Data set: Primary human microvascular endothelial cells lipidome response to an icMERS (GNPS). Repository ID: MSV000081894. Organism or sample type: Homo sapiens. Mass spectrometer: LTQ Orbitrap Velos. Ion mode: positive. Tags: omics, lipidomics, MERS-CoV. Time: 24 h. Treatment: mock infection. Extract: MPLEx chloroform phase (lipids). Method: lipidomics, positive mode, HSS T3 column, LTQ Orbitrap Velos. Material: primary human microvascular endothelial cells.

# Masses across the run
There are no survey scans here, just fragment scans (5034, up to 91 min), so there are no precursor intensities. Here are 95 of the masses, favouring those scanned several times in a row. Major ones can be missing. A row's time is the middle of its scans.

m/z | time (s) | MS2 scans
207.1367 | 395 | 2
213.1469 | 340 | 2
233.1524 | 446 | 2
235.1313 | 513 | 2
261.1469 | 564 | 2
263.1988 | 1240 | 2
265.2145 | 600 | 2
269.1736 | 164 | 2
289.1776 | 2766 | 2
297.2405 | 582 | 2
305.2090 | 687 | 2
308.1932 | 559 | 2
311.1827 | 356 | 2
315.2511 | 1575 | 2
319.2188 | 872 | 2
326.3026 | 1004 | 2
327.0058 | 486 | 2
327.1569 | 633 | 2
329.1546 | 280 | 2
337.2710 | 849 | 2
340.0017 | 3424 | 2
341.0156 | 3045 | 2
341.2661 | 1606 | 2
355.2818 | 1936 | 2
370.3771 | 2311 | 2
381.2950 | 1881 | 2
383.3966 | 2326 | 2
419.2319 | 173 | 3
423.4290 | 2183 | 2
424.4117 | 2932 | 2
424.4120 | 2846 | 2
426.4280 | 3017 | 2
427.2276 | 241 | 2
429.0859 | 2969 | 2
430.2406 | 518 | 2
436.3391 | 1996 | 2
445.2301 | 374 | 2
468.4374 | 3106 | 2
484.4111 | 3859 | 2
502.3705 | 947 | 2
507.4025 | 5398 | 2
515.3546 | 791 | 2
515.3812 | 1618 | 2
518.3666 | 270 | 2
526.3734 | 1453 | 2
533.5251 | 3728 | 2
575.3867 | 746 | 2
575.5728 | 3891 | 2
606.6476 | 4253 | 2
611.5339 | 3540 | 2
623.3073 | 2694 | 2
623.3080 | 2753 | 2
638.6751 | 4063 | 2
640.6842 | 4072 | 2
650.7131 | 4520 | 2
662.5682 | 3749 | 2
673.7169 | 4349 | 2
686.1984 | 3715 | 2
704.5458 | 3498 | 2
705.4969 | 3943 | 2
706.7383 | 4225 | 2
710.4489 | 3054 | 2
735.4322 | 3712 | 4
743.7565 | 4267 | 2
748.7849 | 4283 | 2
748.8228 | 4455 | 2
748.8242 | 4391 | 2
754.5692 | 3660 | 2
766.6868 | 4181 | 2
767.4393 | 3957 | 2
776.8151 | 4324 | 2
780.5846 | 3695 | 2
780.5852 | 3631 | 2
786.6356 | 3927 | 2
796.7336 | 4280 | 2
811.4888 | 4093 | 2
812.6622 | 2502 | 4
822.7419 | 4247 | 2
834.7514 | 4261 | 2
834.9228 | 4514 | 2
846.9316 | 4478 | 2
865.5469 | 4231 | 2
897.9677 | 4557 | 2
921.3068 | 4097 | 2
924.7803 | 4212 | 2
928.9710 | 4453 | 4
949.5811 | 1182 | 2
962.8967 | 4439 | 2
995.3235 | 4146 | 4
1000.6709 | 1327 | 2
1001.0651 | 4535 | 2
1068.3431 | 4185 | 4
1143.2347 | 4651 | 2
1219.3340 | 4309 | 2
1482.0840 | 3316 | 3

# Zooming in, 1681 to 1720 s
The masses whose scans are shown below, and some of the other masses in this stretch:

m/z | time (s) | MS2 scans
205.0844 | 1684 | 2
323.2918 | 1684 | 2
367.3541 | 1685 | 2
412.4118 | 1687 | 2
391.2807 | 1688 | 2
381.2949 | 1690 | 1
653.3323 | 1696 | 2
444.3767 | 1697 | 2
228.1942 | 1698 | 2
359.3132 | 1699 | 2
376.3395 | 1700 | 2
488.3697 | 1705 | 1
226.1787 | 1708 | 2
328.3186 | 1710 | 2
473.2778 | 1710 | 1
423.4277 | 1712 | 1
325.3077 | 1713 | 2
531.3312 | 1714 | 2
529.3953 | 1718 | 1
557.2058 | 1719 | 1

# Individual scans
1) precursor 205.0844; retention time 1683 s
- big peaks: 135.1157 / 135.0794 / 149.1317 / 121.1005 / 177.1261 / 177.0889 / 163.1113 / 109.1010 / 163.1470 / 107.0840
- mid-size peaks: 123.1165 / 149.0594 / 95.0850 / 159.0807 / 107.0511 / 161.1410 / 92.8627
Composition C12H13O3+; not identified further.

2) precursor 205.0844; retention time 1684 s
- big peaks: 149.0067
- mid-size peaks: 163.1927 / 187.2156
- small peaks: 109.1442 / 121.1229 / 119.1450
Best ion formula, uncertain: C12H13O3+. Some main peaks are unassigned, so the spectrum may be mixed.

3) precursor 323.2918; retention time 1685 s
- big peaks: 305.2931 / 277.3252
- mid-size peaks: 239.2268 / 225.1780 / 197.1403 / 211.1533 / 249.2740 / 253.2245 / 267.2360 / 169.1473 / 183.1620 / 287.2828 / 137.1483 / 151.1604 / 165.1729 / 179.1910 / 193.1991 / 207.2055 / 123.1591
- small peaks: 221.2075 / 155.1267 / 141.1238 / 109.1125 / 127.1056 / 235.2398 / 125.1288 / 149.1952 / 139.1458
Composition C21H39O2+; not identified further. A better scan would help confirm this. Some main peaks are unassigned, so the spectrum may be mixed.

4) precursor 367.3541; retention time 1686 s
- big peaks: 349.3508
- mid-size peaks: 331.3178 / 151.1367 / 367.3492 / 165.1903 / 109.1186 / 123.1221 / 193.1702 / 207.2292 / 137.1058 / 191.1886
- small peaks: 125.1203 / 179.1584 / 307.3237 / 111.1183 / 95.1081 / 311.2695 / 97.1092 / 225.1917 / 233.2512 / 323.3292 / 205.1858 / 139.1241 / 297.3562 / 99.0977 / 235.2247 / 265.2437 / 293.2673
Best ion formula, uncertain: C24H47O2+. Some main peaks are unassigned, so the spectrum may be mixed.

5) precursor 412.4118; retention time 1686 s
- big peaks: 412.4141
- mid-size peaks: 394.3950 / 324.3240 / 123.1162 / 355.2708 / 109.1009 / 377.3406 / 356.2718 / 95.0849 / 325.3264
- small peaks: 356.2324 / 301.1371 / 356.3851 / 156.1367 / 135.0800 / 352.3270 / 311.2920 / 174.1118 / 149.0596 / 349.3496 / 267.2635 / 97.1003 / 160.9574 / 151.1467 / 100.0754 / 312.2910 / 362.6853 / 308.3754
Best ion formula, uncertain: C26H54NO2+.

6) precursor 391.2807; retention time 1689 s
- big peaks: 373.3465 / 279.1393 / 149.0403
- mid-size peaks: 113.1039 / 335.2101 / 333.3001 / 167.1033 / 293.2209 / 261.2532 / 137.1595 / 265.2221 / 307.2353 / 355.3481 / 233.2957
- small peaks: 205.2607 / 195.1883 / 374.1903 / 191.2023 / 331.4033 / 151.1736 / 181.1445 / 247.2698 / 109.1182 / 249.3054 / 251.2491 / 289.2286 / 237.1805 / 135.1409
Composition C24H39O4+; not identified further. A better scan would help confirm this. Some main peaks are unassigned, so the spectrum may be mixed.

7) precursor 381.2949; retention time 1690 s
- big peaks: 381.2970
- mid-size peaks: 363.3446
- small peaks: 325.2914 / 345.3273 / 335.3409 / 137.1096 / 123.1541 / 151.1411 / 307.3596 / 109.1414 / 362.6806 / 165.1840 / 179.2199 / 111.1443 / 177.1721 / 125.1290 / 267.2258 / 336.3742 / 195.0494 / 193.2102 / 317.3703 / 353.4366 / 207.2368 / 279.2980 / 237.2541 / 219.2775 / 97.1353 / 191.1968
Best ion formula, uncertain: C21H42NaO4+. A better scan would help confirm this.

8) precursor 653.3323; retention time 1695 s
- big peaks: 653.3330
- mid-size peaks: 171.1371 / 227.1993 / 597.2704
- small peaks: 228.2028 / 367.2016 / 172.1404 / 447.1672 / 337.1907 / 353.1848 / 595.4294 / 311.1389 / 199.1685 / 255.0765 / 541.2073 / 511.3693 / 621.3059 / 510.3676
Mass differences fit C4H8 to 597.2704. Small ions: 171.1371 C10H19O2+. Formula: undetermined. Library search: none.

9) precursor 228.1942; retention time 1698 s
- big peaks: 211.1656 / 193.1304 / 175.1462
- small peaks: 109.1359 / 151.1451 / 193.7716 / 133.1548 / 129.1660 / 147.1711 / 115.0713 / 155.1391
Composition C13H26NO2+; not identified further. A better scan would help confirm this.

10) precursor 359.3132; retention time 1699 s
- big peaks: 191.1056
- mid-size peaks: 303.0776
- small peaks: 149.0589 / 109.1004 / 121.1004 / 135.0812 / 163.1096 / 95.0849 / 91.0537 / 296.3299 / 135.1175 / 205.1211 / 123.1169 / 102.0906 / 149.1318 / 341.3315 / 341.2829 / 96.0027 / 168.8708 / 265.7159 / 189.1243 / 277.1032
Composition C21H43O4+; not identified further. A better scan would help confirm this.

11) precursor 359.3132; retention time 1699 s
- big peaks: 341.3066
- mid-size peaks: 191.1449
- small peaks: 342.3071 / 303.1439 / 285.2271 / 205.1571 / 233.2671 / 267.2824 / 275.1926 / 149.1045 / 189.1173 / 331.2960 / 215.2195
Composition C21H43O4+; not identified further.

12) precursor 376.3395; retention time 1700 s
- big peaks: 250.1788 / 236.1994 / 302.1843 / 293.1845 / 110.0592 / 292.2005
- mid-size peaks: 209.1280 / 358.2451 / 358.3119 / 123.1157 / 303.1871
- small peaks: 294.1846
Best ion formula, uncertain: C21H46NO4+. This ion alone may not settle the call.

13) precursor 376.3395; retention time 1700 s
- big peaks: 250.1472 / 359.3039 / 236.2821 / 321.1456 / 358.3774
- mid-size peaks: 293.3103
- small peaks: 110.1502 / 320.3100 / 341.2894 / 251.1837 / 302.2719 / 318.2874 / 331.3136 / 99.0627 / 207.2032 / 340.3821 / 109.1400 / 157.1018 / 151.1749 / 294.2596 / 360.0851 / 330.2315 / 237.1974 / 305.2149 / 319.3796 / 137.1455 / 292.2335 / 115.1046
Best ion formula, uncertain: C21H46NO4+. This ion alone may not settle the call.

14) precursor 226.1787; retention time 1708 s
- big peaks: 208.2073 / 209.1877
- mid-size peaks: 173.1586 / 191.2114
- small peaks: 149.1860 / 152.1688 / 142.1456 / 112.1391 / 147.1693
Composition C13H24NO2+; not identified further. A better scan would help confirm this. Some main peaks are unassigned, so the spectrum may be mixed.

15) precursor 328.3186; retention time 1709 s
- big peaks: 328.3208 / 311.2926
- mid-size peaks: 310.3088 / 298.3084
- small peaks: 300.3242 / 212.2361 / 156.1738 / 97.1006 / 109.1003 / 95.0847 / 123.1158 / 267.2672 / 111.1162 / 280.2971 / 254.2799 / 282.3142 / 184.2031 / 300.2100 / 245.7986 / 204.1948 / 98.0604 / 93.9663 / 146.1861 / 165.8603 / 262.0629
Likely NAE 18:0, CCCCCCCCCCCCCCCCCC(=O)NCCO or a close isomer (C20H41NO2, [M+H]+).
Ranked candidates for C20H41NO2 [M+H]+:
  36% NAE 18:0, CCCCCCCCCCCCCCCCCC(=O)NCCO
  64% none of these
Assigned peaks:
  328.3208: precursor
  311.2926: C20H39O2+ (NH3 lost)
  310.3088: C20H40NO+ (H2O lost)
  300.3242: C19H42NO+ (CO lost)
  298.3084: C19H40NO+ (CH2O lost)
  280.2971: C19H38N+ (CH4O2 lost)
  267.2672: C18H35O+ (C2H7NO lost)
  212.2361: C14H30N+
  156.1738: C10H22N+
  123.1158: C9H15+
  111.1162: C8H15+
  109.1003: C8H13+
  97.1006: C7H13+
  95.0847: C7H11+

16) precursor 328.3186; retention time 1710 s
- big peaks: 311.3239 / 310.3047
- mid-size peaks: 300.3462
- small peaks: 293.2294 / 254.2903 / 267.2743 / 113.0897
Best ion formula, uncertain: C20H42NO2+.

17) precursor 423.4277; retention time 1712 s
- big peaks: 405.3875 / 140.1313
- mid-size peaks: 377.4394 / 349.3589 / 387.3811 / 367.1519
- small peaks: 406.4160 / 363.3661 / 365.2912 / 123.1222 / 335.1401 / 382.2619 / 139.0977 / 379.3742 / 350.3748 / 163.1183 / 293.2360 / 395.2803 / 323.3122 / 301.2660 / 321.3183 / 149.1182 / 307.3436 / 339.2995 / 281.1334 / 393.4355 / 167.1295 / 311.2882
Best ion formula, uncertain: C27H55N2O+. A better scan would help confirm this.

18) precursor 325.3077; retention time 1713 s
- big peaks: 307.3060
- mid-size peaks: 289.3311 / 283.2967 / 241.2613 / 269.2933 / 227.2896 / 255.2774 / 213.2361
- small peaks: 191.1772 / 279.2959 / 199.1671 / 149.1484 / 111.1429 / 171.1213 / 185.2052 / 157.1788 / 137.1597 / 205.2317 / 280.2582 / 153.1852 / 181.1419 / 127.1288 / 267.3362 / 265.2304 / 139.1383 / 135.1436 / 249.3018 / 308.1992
Composition C21H41O2+; not identified further. A better scan would help confirm this. Some main peaks are unassigned, so the spectrum may be mixed.

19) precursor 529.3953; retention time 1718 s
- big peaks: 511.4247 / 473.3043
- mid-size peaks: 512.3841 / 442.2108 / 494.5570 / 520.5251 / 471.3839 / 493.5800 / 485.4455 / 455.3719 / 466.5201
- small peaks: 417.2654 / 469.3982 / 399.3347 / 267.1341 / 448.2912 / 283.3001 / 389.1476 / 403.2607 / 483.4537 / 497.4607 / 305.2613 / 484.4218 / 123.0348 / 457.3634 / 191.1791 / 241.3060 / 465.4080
Best ion formula, uncertain: C32H53N2O4+. A better scan would help confirm this. Some main peaks are unassigned, so the spectrum may be mixed.

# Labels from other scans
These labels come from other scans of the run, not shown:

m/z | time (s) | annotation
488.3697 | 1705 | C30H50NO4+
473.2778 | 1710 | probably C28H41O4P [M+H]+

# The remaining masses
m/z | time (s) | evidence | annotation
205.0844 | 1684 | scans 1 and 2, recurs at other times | probably C12H13O3+ (perhaps background, or a peak's tail)
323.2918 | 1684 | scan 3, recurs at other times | probably C21H39O2+ (the spectrum may be mixed) (perhaps background, or a peak's tail)
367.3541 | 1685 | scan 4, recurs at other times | tentatively C24H47O2+ (the spectrum may be mixed) (perhaps background, or a peak's tail)
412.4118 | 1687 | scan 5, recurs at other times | tentatively C26H54NO2+ (perhaps background, or a peak's tail)
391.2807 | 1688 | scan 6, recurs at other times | probably C24H39O4+ (the spectrum may be mixed) (perhaps background, or a peak's tail)
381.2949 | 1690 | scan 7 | tentatively C21H42NaO4+
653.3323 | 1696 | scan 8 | unlabelled
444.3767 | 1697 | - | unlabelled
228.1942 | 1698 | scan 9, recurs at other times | probably C13H26NO2+ (perhaps background, or a peak's tail)
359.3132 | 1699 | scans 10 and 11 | probably C21H43O4+
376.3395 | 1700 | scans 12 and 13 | tentatively C21H46NO4+
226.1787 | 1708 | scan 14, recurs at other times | probably C13H24NO2+ (the spectrum may be mixed) (perhaps background, or a peak's tail)
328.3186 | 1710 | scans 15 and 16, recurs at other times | likely NAE 18:0 or an isomer, C20H41NO2 [M+H]+ (perhaps background, or a peak's tail)
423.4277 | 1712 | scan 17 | tentatively C27H55N2O+
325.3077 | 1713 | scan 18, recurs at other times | probably C21H41O2+ (the spectrum may be mixed) (perhaps background, or a peak's tail)
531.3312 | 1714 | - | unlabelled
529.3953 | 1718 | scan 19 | tentatively C32H53N2O4+ (the spectrum may be mixed)
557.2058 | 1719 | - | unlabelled